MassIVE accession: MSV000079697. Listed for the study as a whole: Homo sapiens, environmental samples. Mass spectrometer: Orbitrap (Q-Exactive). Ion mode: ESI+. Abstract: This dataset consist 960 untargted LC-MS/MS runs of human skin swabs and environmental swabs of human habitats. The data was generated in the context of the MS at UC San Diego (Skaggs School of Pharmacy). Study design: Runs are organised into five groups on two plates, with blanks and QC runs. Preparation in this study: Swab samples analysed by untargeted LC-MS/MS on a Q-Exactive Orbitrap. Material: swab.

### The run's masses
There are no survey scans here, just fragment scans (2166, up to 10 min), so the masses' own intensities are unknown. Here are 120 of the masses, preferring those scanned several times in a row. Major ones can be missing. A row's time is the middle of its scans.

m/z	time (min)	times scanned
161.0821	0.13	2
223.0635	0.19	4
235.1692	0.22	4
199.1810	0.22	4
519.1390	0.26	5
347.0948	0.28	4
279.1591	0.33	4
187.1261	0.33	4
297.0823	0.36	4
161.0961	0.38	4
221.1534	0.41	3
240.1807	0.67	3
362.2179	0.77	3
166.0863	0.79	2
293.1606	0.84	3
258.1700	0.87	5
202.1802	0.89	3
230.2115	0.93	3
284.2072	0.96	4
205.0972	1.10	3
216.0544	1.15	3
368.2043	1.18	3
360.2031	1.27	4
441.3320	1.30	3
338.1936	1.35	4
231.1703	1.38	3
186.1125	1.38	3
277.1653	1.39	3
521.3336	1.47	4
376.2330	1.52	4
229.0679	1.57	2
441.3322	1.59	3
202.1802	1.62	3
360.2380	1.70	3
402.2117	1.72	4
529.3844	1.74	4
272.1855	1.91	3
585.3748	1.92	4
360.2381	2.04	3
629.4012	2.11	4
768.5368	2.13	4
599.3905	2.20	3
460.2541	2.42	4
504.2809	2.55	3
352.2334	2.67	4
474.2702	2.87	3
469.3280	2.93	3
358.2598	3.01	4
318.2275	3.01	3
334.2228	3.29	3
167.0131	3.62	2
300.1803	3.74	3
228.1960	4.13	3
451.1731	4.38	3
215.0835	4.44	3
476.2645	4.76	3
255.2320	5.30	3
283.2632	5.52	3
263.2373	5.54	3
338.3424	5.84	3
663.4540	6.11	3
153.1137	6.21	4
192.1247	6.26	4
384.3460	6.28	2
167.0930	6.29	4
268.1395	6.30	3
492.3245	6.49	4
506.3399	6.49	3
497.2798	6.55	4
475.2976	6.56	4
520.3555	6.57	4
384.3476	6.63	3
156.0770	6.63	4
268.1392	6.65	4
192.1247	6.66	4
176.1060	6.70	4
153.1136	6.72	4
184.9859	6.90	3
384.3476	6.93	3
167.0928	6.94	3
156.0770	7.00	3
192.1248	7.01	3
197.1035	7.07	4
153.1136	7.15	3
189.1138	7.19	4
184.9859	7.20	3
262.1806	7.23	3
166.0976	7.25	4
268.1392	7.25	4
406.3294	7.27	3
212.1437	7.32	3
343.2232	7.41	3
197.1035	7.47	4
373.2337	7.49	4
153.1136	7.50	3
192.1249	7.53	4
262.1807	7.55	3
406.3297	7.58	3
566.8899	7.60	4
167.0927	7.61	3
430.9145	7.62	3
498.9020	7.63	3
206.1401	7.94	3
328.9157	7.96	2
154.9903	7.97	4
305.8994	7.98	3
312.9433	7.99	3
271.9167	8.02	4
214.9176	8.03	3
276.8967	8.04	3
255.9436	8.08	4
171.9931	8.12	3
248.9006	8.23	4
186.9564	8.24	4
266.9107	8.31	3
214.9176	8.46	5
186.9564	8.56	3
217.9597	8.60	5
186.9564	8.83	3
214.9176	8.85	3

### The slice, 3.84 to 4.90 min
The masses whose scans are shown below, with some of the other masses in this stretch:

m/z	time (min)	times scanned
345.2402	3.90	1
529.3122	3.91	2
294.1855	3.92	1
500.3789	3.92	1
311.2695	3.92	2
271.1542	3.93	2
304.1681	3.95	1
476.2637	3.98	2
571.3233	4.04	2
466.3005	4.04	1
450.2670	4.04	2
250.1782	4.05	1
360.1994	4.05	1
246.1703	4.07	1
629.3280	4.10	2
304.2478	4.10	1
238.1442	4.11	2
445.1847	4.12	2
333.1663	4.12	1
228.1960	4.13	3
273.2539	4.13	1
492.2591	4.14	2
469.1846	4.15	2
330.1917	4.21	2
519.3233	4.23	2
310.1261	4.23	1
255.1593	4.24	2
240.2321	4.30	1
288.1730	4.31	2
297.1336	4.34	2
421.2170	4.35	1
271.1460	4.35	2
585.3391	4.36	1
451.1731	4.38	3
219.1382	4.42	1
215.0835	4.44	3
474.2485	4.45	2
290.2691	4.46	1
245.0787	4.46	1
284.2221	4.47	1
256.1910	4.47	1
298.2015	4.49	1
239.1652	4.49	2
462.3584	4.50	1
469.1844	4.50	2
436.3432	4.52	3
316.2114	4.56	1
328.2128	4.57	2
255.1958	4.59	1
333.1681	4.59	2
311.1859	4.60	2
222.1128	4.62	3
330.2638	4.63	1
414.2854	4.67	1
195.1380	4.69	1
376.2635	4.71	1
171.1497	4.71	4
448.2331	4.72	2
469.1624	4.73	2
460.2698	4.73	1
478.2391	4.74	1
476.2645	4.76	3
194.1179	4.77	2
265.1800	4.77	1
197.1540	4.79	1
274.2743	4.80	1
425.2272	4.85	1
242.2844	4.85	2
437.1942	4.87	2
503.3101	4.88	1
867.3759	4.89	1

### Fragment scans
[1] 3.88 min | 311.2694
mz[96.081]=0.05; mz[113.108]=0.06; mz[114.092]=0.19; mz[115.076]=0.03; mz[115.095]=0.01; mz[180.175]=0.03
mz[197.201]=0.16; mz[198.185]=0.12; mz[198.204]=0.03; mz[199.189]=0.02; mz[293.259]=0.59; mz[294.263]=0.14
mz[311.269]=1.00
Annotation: The ion is C18H35N2O2+. (p = 0.97).
Assigned peaks:
96.081 C6H10N+
113.108 C6H13N2+
114.092 C6H12NO+
115.076 C6H11O2+
180.175 C12H22N+
197.201 C12H25N2+
198.185 C12H24NO+
293.259 C18H33N2O+ loss of H2O
311.269 C18H35N2O2+ (precursor)

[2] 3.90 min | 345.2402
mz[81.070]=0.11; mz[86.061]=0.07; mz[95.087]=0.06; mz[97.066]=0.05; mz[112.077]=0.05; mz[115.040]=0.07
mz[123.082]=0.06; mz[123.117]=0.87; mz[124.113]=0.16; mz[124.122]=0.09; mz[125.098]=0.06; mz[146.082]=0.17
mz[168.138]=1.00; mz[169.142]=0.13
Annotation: Low-mass fragments fit 146.082 C6H12NO3+, 81.070 C6H9+.

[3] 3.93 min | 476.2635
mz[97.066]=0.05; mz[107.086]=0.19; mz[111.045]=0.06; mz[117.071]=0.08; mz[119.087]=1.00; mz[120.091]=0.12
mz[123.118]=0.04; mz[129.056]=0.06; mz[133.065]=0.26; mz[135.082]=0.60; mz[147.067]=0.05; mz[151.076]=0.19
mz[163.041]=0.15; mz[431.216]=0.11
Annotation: Low-mass fragments fit 147.067 C7H7N4+, 107.086 C8H11+.

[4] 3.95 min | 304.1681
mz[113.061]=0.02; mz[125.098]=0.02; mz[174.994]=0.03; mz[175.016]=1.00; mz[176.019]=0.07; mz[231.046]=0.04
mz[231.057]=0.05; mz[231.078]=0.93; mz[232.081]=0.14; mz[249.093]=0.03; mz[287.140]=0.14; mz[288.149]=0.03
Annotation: Ion C14H27NO4P+, likely [M+NH4]+ of C14H23O4P; structure open. (p = 0.96).
Assigned peaks:
175.016 C6H8O4P+
231.078 C10H16O4P+ loss of C4H11N
287.140 C14H24O4P+ loss of NH3
Ranked candidates for C14H23O4P [M+NH4]+:
dibutyl phenyl phosphate, CCCCOP(=O)(OCCCC)Oc1ccccc1 (10%)
(2,4-ditert-butylphenyl) dihydrogen phosphate, CC(C)(C)c1ccc(OP(=O)(O)O)c(C(C)(C)C)c1 (9%)
(3,5-ditert-butylphenyl) dihydrogen phosphate, CC(C)(C)c1cc(OP(=O)(O)O)cc(C(C)(C)C)c1 (5%)
not listed (76%)

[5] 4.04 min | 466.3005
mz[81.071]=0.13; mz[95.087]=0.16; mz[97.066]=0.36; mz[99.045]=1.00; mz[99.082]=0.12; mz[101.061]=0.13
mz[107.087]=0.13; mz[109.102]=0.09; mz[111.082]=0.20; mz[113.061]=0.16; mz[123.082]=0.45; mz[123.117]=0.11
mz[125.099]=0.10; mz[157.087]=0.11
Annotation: Low-mass fragments fit 109.102 C8H13+, 99.045 C5H7O2+.

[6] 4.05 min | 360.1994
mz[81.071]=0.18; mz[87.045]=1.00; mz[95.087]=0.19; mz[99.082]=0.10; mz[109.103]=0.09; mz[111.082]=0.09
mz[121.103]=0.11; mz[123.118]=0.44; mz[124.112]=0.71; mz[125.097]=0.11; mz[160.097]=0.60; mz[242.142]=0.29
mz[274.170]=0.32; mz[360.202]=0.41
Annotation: Low-mass fragments fit 160.097 C7H14NO3+, 124.112 C8H14N+, 87.045 C4H7O2+.

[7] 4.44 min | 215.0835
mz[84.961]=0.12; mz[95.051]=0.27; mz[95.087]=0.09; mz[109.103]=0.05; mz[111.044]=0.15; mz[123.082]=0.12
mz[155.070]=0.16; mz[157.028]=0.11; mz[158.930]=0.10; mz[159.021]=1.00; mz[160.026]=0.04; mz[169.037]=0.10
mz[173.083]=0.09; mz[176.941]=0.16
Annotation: Precursor loses C4H8 to 159.021. Low-mass fragments fit 111.044 C6H7O2+.

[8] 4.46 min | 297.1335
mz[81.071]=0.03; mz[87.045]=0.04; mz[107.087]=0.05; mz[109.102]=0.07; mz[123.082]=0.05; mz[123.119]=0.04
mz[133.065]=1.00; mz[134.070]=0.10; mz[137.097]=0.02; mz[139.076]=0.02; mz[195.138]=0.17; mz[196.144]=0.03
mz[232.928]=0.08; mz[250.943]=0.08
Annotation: Ion C15H21O6+, likely [M+H]+ of C15H20O6; structure open. (p = 0.74).
Assigned peaks:
109.102 C8H13+
133.065 C9H9O+
195.138 C12H19O2+

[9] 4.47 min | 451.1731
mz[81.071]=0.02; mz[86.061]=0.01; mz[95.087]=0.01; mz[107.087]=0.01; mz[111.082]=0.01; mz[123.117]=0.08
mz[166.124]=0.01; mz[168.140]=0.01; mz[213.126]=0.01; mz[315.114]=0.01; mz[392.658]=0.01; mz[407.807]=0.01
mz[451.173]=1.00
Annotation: Ion formula probably C24H28NaO7+. This ion alone may not settle the call. (p = 0.82).
Assigned peaks:
81.071 C6H9+
95.087 C7H11+
213.126 C13H18NaO+
451.173 C24H28NaO7+ (precursor)

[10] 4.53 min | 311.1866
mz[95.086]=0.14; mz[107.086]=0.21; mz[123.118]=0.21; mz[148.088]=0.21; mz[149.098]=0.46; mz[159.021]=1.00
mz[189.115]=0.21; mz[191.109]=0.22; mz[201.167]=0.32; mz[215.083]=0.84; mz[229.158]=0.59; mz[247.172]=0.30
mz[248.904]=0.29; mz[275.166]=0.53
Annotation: Ion formula probably C17H27O5+. This scan alone may not settle the call. Much of the strong signal is not assigned to this ion.

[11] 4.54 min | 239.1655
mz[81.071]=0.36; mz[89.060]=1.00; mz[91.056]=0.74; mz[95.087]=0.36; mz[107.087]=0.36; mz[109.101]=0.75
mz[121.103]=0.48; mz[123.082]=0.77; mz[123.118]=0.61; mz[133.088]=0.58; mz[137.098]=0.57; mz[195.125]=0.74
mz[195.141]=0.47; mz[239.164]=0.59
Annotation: The ion is C14H23O3+. Much of the strong signal is not assigned to this ion.

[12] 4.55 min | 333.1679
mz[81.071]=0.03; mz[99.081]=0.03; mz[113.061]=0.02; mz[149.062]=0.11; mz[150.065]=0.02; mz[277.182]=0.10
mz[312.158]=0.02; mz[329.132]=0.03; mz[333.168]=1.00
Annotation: Ion formula probably C17H26NaO5+. This ion alone may not settle the call.

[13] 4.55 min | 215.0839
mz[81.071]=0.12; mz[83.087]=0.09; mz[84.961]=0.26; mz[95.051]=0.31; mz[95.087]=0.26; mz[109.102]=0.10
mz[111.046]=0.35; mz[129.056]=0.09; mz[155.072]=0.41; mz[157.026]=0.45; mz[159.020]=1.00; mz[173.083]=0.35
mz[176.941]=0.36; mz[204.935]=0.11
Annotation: Precursor loses C4H8 to 159.020.

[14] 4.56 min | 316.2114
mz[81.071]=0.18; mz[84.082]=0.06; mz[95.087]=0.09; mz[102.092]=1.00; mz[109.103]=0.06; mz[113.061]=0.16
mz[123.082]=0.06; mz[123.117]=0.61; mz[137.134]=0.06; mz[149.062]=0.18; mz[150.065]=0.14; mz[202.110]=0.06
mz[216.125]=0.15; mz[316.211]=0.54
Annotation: Low-mass fragments fit 102.092 C5H12NO+.

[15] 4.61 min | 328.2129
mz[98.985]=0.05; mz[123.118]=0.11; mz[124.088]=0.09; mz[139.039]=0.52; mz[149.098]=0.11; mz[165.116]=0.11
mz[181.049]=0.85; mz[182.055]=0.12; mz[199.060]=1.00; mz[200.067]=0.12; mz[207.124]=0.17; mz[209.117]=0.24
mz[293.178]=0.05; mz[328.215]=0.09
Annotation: Ion C17H30NO5+, likely [M+NH4]+ of C17H26O5; structure open. (p = 0.83).
Assigned peaks:
139.039 C7H7O3+
165.116 C10H15NO+•
199.060 C9H11O5+
209.117 C12H17O3+
328.215 C17H30NO5+ (precursor)

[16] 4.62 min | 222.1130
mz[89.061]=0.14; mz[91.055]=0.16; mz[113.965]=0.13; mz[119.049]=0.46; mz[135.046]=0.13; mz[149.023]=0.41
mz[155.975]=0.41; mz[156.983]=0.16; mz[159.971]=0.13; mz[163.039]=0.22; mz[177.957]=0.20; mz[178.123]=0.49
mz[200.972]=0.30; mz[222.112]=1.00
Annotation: Ion formula probably C12H16NO3+.

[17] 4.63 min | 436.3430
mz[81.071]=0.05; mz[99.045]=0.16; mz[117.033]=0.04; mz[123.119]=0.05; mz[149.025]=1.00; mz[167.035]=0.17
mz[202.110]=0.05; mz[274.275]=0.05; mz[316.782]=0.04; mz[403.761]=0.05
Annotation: Ion formula probably C26H46NO4+. This scan alone may not settle the call.

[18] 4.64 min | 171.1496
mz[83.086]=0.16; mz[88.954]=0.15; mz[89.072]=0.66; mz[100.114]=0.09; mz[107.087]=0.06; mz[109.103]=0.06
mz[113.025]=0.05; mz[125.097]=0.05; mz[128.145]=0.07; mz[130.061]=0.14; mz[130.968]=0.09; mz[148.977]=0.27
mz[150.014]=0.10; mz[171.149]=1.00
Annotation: Ion C9H19N2O+, likely [M+H]+ of C9H18N2O; structure open.

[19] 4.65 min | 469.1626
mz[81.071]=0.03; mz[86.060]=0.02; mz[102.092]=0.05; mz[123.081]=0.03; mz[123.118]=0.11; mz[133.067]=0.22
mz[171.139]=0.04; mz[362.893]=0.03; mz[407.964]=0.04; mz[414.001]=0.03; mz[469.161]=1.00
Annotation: Ion formula probably C24H30KO7+. This ion alone may not settle the call.

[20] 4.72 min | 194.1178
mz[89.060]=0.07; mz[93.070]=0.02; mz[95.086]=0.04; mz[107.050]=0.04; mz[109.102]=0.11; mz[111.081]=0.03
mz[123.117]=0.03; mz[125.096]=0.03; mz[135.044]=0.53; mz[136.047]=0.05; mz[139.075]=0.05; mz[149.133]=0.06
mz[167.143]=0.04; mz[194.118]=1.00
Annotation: Ion C11H16NO2+, likely [M]+ of C11H16NO2; structure open. (p = 0.77).
Assigned peaks:
93.070 C7H9+
95.086 C7H11+ loss of C4H5NO2
107.050 C7H7O+ loss of C4H9NO
109.102 C8H13+ loss of C3H3NO2
111.081 C7H11O+ loss of C4H5NO
125.096 C8H13O+ loss of C3H3NO
135.044 C8H7O2+ loss of C3H9N
139.075 C8H11O2+ loss of C3H5N
194.118 C11H16NO2+ (precursor)
Ranked candidates for C11H16NO2 [M]+:
(4-carboxyphenyl)methyl-trimethylazanium, C[N+](C)(C)Cc1ccc(C(=O)O)cc1 (46%)
not listed (54%)

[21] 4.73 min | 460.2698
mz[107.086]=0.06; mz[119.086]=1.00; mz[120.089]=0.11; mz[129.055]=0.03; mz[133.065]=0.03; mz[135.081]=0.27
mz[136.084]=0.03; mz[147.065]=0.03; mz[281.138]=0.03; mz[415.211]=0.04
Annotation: Ion formula probably C26H38NO6+. This scan alone may not settle the call. (p = 0.86).
Assigned peaks:
107.086 C8H11+
119.086 C9H11+
135.081 C9H11O+

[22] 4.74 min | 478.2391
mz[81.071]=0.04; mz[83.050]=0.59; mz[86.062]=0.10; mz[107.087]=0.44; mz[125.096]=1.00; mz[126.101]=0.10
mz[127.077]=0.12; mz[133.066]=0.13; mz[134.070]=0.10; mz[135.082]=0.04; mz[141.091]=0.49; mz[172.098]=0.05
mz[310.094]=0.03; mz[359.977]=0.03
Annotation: Low-mass fragments fit 125.096 C8H13O+, 83.050 C5H7O+.

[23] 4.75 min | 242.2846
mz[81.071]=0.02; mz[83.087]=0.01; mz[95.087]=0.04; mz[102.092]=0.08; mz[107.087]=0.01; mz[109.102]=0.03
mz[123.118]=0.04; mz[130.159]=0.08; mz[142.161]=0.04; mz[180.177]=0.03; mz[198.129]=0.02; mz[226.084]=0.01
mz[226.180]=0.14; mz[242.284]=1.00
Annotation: Ion formula probably C16H36N+.

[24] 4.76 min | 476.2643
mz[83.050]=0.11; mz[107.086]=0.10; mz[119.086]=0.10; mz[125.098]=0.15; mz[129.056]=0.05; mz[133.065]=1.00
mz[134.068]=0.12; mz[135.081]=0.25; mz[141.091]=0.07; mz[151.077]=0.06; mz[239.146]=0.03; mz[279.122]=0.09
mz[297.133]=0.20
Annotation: Ion formula probably C26H38NO7+. (p = 0.52).
Assigned peaks:
83.050 C5H7O+
107.086 C8H11+
119.086 C9H11+
133.065 C9H9O+
135.081 C9H11O+
141.091 C8H13O2+
297.133 C15H21O6+

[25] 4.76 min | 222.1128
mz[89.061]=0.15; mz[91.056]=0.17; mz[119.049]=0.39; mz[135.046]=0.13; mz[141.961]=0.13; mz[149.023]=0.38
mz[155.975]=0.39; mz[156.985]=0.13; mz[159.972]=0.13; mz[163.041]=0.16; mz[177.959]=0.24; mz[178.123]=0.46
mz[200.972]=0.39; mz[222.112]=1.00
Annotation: Ion formula probably C12H16NO3+.

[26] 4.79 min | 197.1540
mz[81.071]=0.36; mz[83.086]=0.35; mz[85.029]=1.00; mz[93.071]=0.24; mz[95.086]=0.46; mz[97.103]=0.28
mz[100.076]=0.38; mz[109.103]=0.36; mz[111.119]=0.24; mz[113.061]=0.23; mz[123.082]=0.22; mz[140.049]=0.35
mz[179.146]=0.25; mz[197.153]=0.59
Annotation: The ion is C12H21O2+.

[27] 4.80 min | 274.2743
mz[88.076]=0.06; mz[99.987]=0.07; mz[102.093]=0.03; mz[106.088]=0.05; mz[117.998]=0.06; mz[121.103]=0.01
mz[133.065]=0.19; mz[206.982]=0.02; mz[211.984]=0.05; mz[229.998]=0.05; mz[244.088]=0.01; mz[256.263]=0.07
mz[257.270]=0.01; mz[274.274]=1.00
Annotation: The ion is C16H36NO2+.

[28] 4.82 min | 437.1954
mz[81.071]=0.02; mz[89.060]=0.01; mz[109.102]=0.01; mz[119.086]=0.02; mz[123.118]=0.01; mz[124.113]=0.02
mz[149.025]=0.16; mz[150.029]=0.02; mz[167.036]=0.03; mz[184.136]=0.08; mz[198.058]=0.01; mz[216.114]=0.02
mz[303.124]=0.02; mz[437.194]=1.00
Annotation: Ion formula probably C24H30NaO6+. This scan alone may not settle the call.

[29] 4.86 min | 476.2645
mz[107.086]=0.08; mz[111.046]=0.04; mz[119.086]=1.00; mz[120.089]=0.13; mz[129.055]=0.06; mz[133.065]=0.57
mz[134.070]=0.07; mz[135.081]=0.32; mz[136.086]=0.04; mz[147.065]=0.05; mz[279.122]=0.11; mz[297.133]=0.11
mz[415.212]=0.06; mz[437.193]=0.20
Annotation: Low-mass fragments fit 135.081 C9H11O+, 129.055 C6H9O3+, 119.086 C9H11+, 107.086 C8H11+.

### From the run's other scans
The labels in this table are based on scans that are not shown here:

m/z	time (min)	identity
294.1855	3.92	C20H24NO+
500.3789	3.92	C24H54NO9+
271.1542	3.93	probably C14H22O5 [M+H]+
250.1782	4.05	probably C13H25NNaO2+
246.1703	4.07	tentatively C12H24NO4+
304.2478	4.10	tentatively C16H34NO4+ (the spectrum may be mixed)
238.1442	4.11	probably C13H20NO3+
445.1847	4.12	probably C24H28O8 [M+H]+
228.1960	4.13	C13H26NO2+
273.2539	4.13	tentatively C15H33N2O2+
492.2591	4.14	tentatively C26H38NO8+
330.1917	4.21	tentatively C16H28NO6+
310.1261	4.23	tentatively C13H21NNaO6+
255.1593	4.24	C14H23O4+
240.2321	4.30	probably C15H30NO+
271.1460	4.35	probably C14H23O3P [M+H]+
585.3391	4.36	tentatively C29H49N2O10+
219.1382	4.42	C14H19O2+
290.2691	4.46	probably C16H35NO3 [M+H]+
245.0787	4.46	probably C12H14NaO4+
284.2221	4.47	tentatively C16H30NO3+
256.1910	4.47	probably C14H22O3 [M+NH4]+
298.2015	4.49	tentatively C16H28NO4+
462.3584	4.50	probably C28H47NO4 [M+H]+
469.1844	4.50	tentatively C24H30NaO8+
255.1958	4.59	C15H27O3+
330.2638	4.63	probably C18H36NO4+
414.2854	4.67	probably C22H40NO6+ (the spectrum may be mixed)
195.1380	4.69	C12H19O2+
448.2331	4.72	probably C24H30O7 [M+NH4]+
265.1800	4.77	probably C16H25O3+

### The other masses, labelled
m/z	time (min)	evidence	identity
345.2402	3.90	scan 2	unlabelled
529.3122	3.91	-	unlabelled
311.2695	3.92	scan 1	C18H35N2O2+
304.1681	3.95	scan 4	probably C14H23O4P [M+NH4]+
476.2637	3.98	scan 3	unlabelled
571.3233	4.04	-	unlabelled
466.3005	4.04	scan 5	unlabelled
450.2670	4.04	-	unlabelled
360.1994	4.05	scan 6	unlabelled
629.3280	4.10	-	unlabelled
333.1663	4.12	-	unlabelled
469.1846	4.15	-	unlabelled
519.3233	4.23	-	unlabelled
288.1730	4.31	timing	probably [M+NH4]+ of the molecule that gives 271.1460 (C14H23O3P)
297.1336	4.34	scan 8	probably C15H20O6 [M+H]+
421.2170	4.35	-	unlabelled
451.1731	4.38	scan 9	tentatively C24H28NaO7+
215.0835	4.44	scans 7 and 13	unlabelled
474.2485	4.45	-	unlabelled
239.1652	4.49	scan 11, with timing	probably [M+H]+ of the molecule that gives 256.1910 (C14H22O3)
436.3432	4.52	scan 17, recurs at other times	tentatively C26H46NO4+ (perhaps background, or a peak's tail)
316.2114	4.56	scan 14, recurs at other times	unlabelled (perhaps background, or a peak's tail)
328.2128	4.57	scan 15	probably C17H26O5 [M+NH4]+
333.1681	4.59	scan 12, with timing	probably [M+Na]+ of the molecule that gives 328.2128 (C17H26O5)
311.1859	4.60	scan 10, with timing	probably [M+H]+ of the molecule that gives 328.2128 (C17H26O5)
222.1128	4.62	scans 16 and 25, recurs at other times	tentatively C12H16NO3+ (perhaps background, or a peak's tail)
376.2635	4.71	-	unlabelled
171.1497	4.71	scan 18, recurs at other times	probably C9H18N2O [M+H]+ (perhaps background, or a peak's tail)
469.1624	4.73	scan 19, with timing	probably [M+K]+ of the molecule that gives 448.2331 (C24H30O7)
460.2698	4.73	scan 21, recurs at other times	tentatively C26H38NO6+ (perhaps background, or a peak's tail)
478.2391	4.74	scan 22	unlabelled
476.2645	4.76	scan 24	tentatively C26H38NO7+
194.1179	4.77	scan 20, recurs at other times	probably C11H16NO2 [M]+ (perhaps background, or a peak's tail)
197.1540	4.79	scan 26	probably C12H21O2+
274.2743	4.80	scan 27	probably C16H36NO2+
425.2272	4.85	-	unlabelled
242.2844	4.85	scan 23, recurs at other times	tentatively C16H36N+ (perhaps background, or a peak's tail)
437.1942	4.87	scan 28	tentatively C24H30NaO6+
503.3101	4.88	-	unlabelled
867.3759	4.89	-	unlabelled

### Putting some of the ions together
- At 4.35 min, 2 masses probably come from one molecule, C14H23O3P: 271.1460 [M+H]+ and 288.1730 [M+NH4]+.
- At 4.47 min, 2 masses probably come from one molecule, C14H22O3: 256.1910 [M+NH4]+ and 239.1652 [M+H]+.
- At 4.57 min, 3 masses probably come from one molecule, C17H26O5: 328.2128 [M+NH4]+, 311.1859 [M+H]+ and 333.1681 [M+Na]+.
- At 4.72 min, 2 masses probably come from one molecule, C24H30O7: 448.2331 [M+NH4]+ and 469.1624 [M+K]+.